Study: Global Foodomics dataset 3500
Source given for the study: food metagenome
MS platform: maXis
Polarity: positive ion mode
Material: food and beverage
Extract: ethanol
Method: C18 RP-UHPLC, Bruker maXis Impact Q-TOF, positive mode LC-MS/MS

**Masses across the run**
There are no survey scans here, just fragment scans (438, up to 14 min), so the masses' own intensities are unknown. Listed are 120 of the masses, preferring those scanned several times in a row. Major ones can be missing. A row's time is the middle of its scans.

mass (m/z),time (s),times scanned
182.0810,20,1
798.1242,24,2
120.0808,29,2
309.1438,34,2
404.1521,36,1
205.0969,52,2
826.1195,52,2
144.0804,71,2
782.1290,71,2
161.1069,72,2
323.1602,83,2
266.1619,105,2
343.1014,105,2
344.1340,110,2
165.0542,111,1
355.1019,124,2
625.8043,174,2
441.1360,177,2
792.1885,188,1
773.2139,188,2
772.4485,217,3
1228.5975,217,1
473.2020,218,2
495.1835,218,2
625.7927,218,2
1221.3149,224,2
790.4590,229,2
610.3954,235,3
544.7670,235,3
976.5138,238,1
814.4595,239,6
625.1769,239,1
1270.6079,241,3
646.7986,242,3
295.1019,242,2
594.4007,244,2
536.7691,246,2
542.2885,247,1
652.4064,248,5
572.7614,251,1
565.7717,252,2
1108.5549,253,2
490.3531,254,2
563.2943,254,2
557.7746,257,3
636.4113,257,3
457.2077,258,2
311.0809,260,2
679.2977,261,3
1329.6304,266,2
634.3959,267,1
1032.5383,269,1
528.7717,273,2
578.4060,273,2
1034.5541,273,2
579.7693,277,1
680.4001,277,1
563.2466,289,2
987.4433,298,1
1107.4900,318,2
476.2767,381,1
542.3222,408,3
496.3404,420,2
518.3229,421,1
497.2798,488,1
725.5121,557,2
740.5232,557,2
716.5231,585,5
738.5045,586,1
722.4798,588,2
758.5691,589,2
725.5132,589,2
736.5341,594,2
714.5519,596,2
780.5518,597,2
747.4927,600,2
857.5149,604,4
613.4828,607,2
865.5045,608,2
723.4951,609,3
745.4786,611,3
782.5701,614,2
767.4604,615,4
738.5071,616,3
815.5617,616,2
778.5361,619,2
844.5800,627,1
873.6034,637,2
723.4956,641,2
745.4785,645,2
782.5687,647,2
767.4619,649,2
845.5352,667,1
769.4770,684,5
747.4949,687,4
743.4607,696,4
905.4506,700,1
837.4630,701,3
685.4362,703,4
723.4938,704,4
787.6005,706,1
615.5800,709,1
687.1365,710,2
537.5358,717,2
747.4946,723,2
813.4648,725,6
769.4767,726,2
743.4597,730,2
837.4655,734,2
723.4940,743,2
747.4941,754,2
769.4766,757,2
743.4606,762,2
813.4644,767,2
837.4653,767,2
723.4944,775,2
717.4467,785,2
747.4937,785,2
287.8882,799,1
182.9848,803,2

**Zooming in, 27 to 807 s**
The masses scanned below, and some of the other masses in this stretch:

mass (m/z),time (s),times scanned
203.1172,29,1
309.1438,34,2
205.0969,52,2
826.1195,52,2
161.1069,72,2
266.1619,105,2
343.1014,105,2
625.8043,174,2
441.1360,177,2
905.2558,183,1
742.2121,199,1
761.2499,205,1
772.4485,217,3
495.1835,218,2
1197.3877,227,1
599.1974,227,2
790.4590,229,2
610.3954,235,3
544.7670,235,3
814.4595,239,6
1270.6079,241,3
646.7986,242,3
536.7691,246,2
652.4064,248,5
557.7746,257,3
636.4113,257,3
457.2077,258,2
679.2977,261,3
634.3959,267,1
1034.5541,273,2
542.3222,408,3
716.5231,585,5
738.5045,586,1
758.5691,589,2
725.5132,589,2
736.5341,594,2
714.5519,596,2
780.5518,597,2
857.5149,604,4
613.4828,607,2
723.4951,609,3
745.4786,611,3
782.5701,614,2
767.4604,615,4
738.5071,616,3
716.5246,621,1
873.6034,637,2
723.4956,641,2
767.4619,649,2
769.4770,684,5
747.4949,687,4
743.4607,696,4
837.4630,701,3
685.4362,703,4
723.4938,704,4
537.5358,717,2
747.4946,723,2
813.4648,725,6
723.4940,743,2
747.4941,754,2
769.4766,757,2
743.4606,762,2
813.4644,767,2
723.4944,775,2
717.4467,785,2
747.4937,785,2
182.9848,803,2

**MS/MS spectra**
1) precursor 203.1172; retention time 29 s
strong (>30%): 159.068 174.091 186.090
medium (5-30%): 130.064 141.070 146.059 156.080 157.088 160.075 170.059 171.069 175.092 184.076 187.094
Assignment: Ion C12H15N2O+, likely [M+H]+ of C12H14N2O; structure open.
Assigned peaks:
- 186.090: C12H12NO+
- 174.091: C11H12NO+
- 160.075: C10H10NO+
- 159.068: C10H9NO+•
- 157.088: C11H11N+•
- 156.080: C11H10N+
- 146.059: C9H8NO+
- 141.070: C11H9+
- 130.064: C9H8N+
Structure candidates for C12H14N2O [M+H]+, most likely first:
- 1-methyl-2,3,4,9-tetrahydro-1H-pyrido[3,4-b]indol-6-ol, CC1NCCc2c1[nH]c1ccc(O)cc21 24%
- Tetrahydroharmol, CC1NCCc2c1[nH]c1cc(O)ccc21 13%
- 1,2,3,4,5,6-hexahydroazepino[4,5-b]indol-10-ol, Oc1cccc2[nH]c3c(c12)CCNCC3 3%
- not listed 60%

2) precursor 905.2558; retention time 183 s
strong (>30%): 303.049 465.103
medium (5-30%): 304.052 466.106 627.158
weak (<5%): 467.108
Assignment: Ion C38H49O25+, likely [M+H]+ of C38H48O25; structure open.
Assigned peaks:
- 465.103: C21H21O12+
- 303.049: C15H11O7+

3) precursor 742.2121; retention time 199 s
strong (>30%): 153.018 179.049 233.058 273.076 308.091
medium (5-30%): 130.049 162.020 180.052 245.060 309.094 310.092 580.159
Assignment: Ion C31H40N3O16S+, likely [M+H]+ of C31H39N3O16S; structure open.
Assigned peaks:
- 580.159: C25H30N3O11S+
- 310.092: C14H16NO7+
- 153.018: C7H5O4+
- 130.049: C5H8NO3+
Structure candidates for C31H39N3O16S [M+H]+, most likely first:
- NC(CCC(=O)NC(CSC(CC(=O)c1c(O)cc(OC2OC(CO)C(O)C(O)C2O)cc1O)c1ccc(O)cc1)C(=O)NCC(=O)O)C(=O)O (in silico) 9%
- NC(CCC(=O)NC(CSC(CC(=O)c1c(O)cc(O)cc1OC1OC(CO)C(O)C(O)C1O)c1ccc(O)cc1)C(=O)NCC(=O)O)C(=O)O (in silico) 4%
- not listed 87%

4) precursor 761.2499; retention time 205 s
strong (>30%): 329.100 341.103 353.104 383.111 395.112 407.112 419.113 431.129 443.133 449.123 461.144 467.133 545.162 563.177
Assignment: Ion C33H45O20+, likely [M+H]+ of C33H44O20; structure open.
Assigned peaks:
- 563.177: C27H31O13+
- 461.144: C23H25O10+
- 443.133: C23H23O9+
- 407.112: C23H19O7+
- 395.112: C22H19O7+
- 383.111: C21H19O7+
- 341.103: C19H17O6+
- 329.100: C18H17O6+

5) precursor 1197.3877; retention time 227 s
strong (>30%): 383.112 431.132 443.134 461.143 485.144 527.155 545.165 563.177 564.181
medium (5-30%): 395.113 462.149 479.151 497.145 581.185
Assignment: Composition C54H69O30+; not identified further.
Assigned peaks:
- 497.145: C26H25O10+
- 485.144: C25H25O10+
- 461.143: C23H25O10+
- 443.134: C23H23O9+
- 431.132: C22H23O9+
- 395.113: C22H19O7+
- 383.112: C21H19O7+

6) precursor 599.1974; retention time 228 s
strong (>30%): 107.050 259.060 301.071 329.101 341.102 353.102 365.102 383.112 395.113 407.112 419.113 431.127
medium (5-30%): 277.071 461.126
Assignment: [M+H]+ of C27H34O15, probably Phloretin + C-Hex, C-Hex, O=C(CCc1ccc(O)cc1)c1c(O)c(C2OC(CO)C(O)C(O)C2O)c(O)c(C2OC(CO)C(O)C(O)C2O)c1O.
Assigned peaks:
- 419.113: C24H19O7+
- 341.102: C19H17O6+
- 329.101: C18H17O6+
- 301.071: C16H13O6+
- 277.071: C14H13O6+
- 259.060: C14H11O5+
- 107.050: C7H7O+ hydroxybenzyl
Structure candidates for C27H34O15 [M+H]+, most likely first:
- Phloretin + C-Hex, C-Hex, O=C(CCc1ccc(O)cc1)c1c(O)c(C2OC(CO)C(O)C(O)C2O)c(O)c(C2OC(CO)C(O)C(O)C2O)c1O 76%
- O=C(CCc1cc(C2OC(CO)C(O)C(O)C2O)c(O)c(C2OC(CO)C(O)C(O)C2O)c1)c1c(O)cc(O)cc1O 4%
- not listed 20%

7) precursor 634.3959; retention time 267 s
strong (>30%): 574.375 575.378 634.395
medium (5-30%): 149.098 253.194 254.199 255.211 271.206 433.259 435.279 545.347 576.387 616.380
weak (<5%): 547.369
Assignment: Ion C35H56NO9+, likely [M+H]+ of C35H55NO9; structure open.
Assigned peaks:
- 634.395: C35H56NO9+ (precursor)
- 616.380: C35H54NO8+
- 576.387: C33H54NO7+
- 574.375: C33H52NO7+
- 545.347: C32H49O7+
- 433.259: C25H37O6+
- 271.206: C19H27O+
- 255.211: C19H27+
- 253.194: C19H25+
Structure candidates for C35H55NO9 [M+H]+, most likely first:
- CC(=O)OC1CC(C)CNC12OC1CC3C4CC=C5CC(OC6OC(CO)C(O)C(O)C6O)CCC5(C)C4CCC3(C)C1C2C (in silico) 19%
- not listed 81%

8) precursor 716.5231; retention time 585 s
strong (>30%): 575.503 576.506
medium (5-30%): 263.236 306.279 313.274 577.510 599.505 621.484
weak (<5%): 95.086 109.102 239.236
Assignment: PE 34:2, C39H74NO8P, [M+H]+; phosphatidylethanolamine by its class-specific fragments. Only the total of carbons and double bonds is known.
Assigned peaks:
- 621.484: C34H70O7P+
- 575.503: C37H67O4+
- 313.274: C19H37O3+
- 306.279: C20H36NO+
- 263.236: C18H31O+
- 239.236: C16H31O+
- 109.102: C8H13+
- 95.086: C7H11+

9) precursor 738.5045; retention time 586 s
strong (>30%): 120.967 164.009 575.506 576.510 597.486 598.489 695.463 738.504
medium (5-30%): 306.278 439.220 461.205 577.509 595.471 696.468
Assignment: Appears at about the same time as scan 8, and the two masses fit one molecule, C39H74NO8P, as [M+H]+ there and [M+Na]+ here. That would make the ion C39H74NNaO8P+.
Assigned peaks:
- 738.504: C39H74NNaO8P+ (precursor)
- 695.463: C37H69NaO8P+
- 575.506: C37H67O4+
- 439.220: C21H37NaO6P+
- 306.278: C20H36NO+
- 164.009: C2H8NNaO4P+

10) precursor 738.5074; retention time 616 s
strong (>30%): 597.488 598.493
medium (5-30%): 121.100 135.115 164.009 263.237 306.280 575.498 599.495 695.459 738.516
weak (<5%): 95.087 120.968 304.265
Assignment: Ion C41H73NO8P+, likely [M+H]+ of C41H72NO8P; structure open. Class: Glycerophospholipids.
Assigned peaks:
- 597.488: C39H65O4+
- 306.280: C20H36NO+
- 263.237: C18H31O+
- 121.100: C9H13+
- 120.968: C2H2O4P+

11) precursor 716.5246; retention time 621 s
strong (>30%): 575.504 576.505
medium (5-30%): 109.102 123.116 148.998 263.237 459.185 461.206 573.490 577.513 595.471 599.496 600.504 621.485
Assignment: [M+H]+ of PE 34:2, C39H74NO8P (rule-based lipid annotation).
Assigned peaks:
- 621.485: C34H70O7P+
- 595.471: C32H68O7P+
- 575.504: C37H67O4+
- 263.237: C18H31O+
- 123.116: C9H15+

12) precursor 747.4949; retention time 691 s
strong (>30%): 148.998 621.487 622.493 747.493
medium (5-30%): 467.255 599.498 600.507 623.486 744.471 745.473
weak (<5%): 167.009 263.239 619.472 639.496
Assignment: Tentatively CCCCCC=CCC=CCCCCCCCC(=O)OCC(COP(=O)(O)OCC)OC(=O)CCCCCCCC=CCC=CCCCCC or a related isomer (C41H73O8P, [M+Na]+).
Assigned peaks:
- 747.493: C41H73NaO8P+ (precursor)
- 599.498: C37H68NaO4+
- 148.998: C2H7NaO4P+

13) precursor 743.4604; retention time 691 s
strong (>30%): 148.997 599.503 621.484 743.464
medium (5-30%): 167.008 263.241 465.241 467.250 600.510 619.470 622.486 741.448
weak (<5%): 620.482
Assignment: Ranked ion formulas (unconfirmed): C41H69NaO8P+, score 0.30. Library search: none.

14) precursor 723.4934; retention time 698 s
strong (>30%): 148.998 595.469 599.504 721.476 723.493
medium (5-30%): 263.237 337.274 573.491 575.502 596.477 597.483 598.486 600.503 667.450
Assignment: Tentatively CCCCCC=CCC=CCCCCCCCC(=O)OCC(COP(=O)(O)OCC)OC(=O)CCCCCCCCCCCCCCC or a related isomer (C39H73O8P, [M+Na]+). This ion alone may not settle the call.
Assigned peaks:
- 723.493: C39H73NaO8P+ (precursor)
- 337.274: C21H37O3+
- 263.237: C18H31O+
- 148.998: C2H7NaO4P+

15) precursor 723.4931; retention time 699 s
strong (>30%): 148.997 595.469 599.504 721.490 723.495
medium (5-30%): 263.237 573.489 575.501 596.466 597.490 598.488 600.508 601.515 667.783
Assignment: Ion C39H73NaO8P+, likely [M+Na]+ of C39H73O8P; structure open. A better scan would help confirm this.
Assigned peaks:
- 601.515: C37H70NaO4+
- 573.489: C37H65O4+
- 263.237: C18H31O+
- 148.997: C2H7NaO4P+
Structure candidates for C39H73O8P [M+Na]+, most likely first:
- 1-palmitoyl-2-linoleoyl-glycero-3-phosphoethanol, CCCCCC=CCC=CCCCCCCCC(=O)OC(COC(=O)CCCCCCCCCCCCCCC)COP(=O)(O)OCC 14%
- CCCCCC=CCC=CCCCCCCCC(=O)OCC(COP(=O)(O)OCC)OC(=O)CCCCCCCCCCCCCCC 7%
- CCCCCC=CCC=CCCCCCCCC(=O)OC(COC(=O)C(C)CCCCCCCCCCCCC)COP(=O)(O)OCC 7%
- CCCCCCC=CCC=CCCCCCCCCCC(=O)OC(COC(=O)CCCCCCCCCCCC)COP(=O)(O)OCC 3%
- CCCCC=CCCCCCCCC(=O)OCC(COP(=O)(O)OCC)OC(=O)CCCCCCCCCC=CCCCCCCCC 3%
- not listed 66%

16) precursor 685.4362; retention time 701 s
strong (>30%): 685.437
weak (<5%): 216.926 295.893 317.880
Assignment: Composition C42H63NaO4P+; not identified further. This ion alone may not settle the call.

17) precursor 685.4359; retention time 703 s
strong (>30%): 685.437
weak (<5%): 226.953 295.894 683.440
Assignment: Composition C42H63NaO4P+; not identified further. This ion alone may not settle the call.

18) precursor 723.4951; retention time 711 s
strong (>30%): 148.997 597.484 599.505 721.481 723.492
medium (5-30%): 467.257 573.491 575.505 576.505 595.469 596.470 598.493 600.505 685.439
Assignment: Ion C39H73NaO8P+, likely [M+Na]+ of C39H73O8P; structure open. A better scan would help confirm this.
Assigned peaks:
- 723.492: C39H73NaO8P+ (precursor)
- 598.493: C37H67NaO4+•
- 575.505: C37H67O4+
- 148.997: C2H7NaO4P+
Structure candidates for C39H73O8P [M+Na]+, most likely first:
- 1-palmitoyl-2-linoleoyl-glycero-3-phosphoethanol, CCCCCC=CCC=CCCCCCCCC(=O)OC(COC(=O)CCCCCCCCCCCCCCC)COP(=O)(O)OCC 14%
- CCCCCC=CCC=CCCCCCCCC(=O)OCC(COP(=O)(O)OCC)OC(=O)CCCCCCCCCCCCCCC 7%
- CCCCCC=CCC=CCCCCCCCC(=O)OC(COC(=O)C(C)CCCCCCCCCCCCC)COP(=O)(O)OCC 7%
- CCCCCCC=CCC=CCCCCCCCCCC(=O)OC(COC(=O)CCCCCCCCCCCC)COP(=O)(O)OCC 3%
- CCCCC=CCCCCCCCC(=O)OCC(COP(=O)(O)OCC)OC(=O)CCCCCCCCCC=CCCCCCCCC 3%
- not listed 66%

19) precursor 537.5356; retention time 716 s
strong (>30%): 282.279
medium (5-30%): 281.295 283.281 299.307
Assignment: Tentatively N-[2-(hexadecanoylamino)ethyl]hexadecanamide, CCCCCCCCCCCCCCCC(=O)NCCNC(=O)CCCCCCCCCCCCCCC or a related isomer (C34H68N2O2, [M+H]+).
Assigned peaks:
- 299.307: C18H39N2O+
- 282.279: C18H36NO+
- 281.295: C18H37N2+

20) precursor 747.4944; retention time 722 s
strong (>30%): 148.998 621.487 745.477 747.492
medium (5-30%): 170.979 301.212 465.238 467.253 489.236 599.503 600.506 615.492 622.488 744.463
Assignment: Composition C41H73NaO8P+; not identified further. Class: Glycerophospholipids.
Assigned peaks:
- 747.492: C41H73NaO8P+ (precursor)
- 489.236: C25H39NaO6P+
- 301.212: C18H30NaO2+
- 148.998: C2H7NaO4P+

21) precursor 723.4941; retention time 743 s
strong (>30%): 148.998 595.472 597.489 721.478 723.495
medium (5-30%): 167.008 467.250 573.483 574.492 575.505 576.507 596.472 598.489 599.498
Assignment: Tentatively CCCCCC=CCC=CCCCCCCCC(=O)OCC(COP(=O)(O)OCC)OC(=O)CCCCCCCCCCCCCCC or a related isomer (C39H73O8P, [M+Na]+).
Assigned peaks:
- 723.495: C39H73NaO8P+ (precursor)
- 599.498: C37H68NaO4+
- 575.505: C37H67O4+
- 573.483: C35H66NaO4+
- 467.250: C23H41NaO6P+
- 167.008: C2H9NaO5P+
- 148.998: C2H7NaO4P+

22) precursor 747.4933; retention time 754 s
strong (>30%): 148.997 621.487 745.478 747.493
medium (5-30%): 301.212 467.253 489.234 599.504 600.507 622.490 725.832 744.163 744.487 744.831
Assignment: Composition C41H73NaO8P+; not identified further.

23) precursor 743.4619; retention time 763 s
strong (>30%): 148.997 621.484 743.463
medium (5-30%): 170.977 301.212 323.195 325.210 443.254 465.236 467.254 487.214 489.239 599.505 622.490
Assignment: Ion C41H69NaO8P+, likely [M+Na]+ of C41H69O8P; structure open. Class: Glycerophospholipids. A better scan would help confirm this.
Assigned peaks:
- 743.463: C41H69NaO8P+ (precursor)
- 621.484: C39H66NaO4+
- 599.505: C39H67O4+
- 465.236: C23H39NaO6P+
- 148.997: C2H7NaO4P+
Structure candidates for C41H69O8P [M+Na]+, most likely first:
- CCC=CCC=CCC=CCCCCCCCC(=O)OCC(COP(=O)(O)OCC)OC(=O)CCCCCCCC=CCC=CCC=CCC 46%
- CCC=CCC=CCC=CCCCCCCCCCC(=O)OC(COC(=O)CCCCCC=CCC=CCC=CCC)COP(=O)(O)OCC 10%
- not listed 44%

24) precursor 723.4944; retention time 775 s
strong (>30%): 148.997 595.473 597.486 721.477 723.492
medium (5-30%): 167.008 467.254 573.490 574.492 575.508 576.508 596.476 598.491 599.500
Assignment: Tentatively CCCCCC=CCC=CCCCCCCCC(=O)OCC(COP(=O)(O)OCC)OC(=O)CCCCCCCCCCCCCCC or a related isomer (C39H73O8P, [M+Na]+).
Assigned peaks:
- 723.492: C39H73NaO8P+ (precursor)
- 599.500: C37H68NaO4+
- 598.491: C37H67NaO4+•
- 573.490: C37H65O4+
- 467.254: C23H41NaO6P+
- 167.008: C2H9NaO5P+
- 148.997: C2H7NaO4P+

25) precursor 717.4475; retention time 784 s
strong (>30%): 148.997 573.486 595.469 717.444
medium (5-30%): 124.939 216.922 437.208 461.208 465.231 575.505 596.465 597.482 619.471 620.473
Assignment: Ion C39H67NaO8P+, likely [M+Na]+ of C39H67O8P; structure open. A better scan would help confirm this.
Assigned peaks:
- 717.444: C39H67NaO8P+ (precursor)
- 619.471: C39H64NaO4+
- 597.482: C37H66NaO4+
- 595.469: C37H64NaO4+
- 575.505: C37H67O4+
- 461.208: C23H35NaO6P+
- 437.208: C23H34O6P+
- 148.997: C2H7NaO4P+
Structure candidates for C39H67O8P [M+Na]+, most likely first:
- CCC=CCC=CCC=CCCCCCCCC(=O)OC(COC(=O)CCCCCCCC=CCC=CCCC)COP(=O)(O)OCC 14%
- not listed 86%

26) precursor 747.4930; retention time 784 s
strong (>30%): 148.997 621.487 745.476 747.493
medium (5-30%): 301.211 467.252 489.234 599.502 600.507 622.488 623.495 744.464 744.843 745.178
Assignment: Composition C41H73NaO8P+; not identified further.

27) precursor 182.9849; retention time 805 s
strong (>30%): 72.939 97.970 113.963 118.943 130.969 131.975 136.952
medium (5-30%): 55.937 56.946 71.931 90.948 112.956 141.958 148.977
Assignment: Reads as inorganic or metal-containing ion.

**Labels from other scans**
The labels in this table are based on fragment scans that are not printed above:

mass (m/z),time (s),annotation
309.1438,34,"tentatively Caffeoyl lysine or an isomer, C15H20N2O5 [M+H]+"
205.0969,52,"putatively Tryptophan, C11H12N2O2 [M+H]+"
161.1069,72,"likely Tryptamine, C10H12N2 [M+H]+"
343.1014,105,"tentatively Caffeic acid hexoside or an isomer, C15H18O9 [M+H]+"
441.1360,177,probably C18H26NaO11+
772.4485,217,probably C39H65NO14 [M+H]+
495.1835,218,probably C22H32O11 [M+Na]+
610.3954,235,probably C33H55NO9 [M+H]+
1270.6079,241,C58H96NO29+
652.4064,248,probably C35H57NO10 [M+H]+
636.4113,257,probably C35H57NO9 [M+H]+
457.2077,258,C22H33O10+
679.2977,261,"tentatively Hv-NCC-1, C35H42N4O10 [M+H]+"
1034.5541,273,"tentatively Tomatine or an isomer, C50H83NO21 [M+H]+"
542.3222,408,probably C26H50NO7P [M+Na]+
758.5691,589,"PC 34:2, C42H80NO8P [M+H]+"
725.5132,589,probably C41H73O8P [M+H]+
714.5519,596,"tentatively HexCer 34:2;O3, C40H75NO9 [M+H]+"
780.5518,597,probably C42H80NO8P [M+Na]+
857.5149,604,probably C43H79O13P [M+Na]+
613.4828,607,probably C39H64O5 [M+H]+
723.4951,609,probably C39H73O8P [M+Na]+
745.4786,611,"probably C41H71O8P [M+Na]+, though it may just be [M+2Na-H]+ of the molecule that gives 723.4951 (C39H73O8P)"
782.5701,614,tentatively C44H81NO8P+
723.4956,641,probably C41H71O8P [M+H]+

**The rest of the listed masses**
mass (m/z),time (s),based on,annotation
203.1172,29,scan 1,probably C12H14N2O [M+H]+
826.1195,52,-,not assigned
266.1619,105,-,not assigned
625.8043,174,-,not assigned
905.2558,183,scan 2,probably C38H48O25 [M+H]+
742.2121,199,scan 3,probably C31H39N3O16S [M+H]+
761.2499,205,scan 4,probably C33H44O20 [M+H]+
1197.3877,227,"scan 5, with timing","probably [2M+H]+ of the molecule that gives 599.1974 (likely Phloretin + C-Hex, C-Hex)"
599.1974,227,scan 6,"likely Phloretin + C-Hex, C-Hex, C27H34O15 [M+H]+"
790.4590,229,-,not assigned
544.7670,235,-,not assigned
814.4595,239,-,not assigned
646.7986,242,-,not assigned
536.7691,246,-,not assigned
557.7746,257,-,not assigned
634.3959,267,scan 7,probably C35H55NO9 [M+H]+
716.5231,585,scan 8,"PE 34:2, C39H74NO8P [M+H]+"
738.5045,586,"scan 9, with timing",probably [M+Na]+ of the molecule that gives 716.5231 (PE 34:2)
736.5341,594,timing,probably [M+Na]+ of the molecule that gives 714.5519 (tentatively HexCer 34:2;O3)
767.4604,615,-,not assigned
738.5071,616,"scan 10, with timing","probably C41H72NO8P [M+H]+, though it may just be [M+Na]+ of the molecule that gives 716.5246 (PE 34:2)"
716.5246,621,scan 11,"PE 34:2, C39H74NO8P [M+H]+"
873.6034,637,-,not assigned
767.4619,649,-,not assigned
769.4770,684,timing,probably [M+2Na-H]+ of the molecule that gives 747.4949 (C41H73O8P)
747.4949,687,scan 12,"tentatively CCCCCC=CCC=CCCCCCCCC(=O)OCC(COP(=O)(O)OCC)OC(=O)CCCCCCCC=CCC=CCCCCC or an isomer, C41H73O8P [M+Na]+"
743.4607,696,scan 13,not assigned
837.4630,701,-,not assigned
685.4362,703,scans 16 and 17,probably C42H63NaO4P+
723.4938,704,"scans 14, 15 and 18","tentatively CCCCCC=CCC=CCCCCCCCC(=O)OCC(COP(=O)(O)OCC)OC(=O)CCCCCCCCCCCCCCC or an isomer, C39H73O8P [M+Na]+"
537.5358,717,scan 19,"tentatively N-[2-(hexadecanoylamino)ethyl]hexadecanamide or an isomer, C34H68N2O2 [M+H]+, usually a lab contaminant"
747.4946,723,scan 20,C41H73NaO8P+
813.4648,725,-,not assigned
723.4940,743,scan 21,"tentatively CCCCCC=CCC=CCCCCCCCC(=O)OCC(COP(=O)(O)OCC)OC(=O)CCCCCCCCCCCCCCC or an isomer, C39H73O8P [M+Na]+"
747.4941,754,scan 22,probably C41H73NaO8P+
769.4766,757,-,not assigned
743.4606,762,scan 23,probably C41H69O8P [M+Na]+
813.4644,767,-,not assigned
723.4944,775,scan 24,"tentatively CCCCCC=CCC=CCCCCCCCC(=O)OCC(COP(=O)(O)OCC)OC(=O)CCCCCCCCCCCCCCC or an isomer, C39H73O8P [M+Na]+"
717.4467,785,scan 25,probably C39H67O8P [M+Na]+
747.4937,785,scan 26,probably C41H73NaO8P+
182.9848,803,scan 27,probably an inorganic or metal-containing ion

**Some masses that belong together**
- At 227 s, 2 masses probably come from one molecule, likely Phloretin + C-Hex, C-Hex (C27H34O15): 599.1974 [M+H]+ and 1197.3877 [2M+H]+.
- At 585 s, 2 masses probably come from one molecule, PE 34:2 (C39H74NO8P): 716.5231 [M+H]+ and 738.5045 [M+Na]+.
- At 596 s, 2 masses probably come from one molecule, tentatively HexCer 34:2;O3 (C40H75NO9): 714.5519 [M+H]+ and 736.5341 [M+Na]+.
- At 687 s, 2 masses probably come from one molecule, tentatively CCCCCC=CCC=CCCCCCCCC(=O)OCC(COP(=O)(O)OCC)OC(=O)CCCCCCCC=CCC=CCCCCC or an isomer (C41H73O8P): 747.4949 [M+Na]+ and 769.4770 [M+2Na-H]+.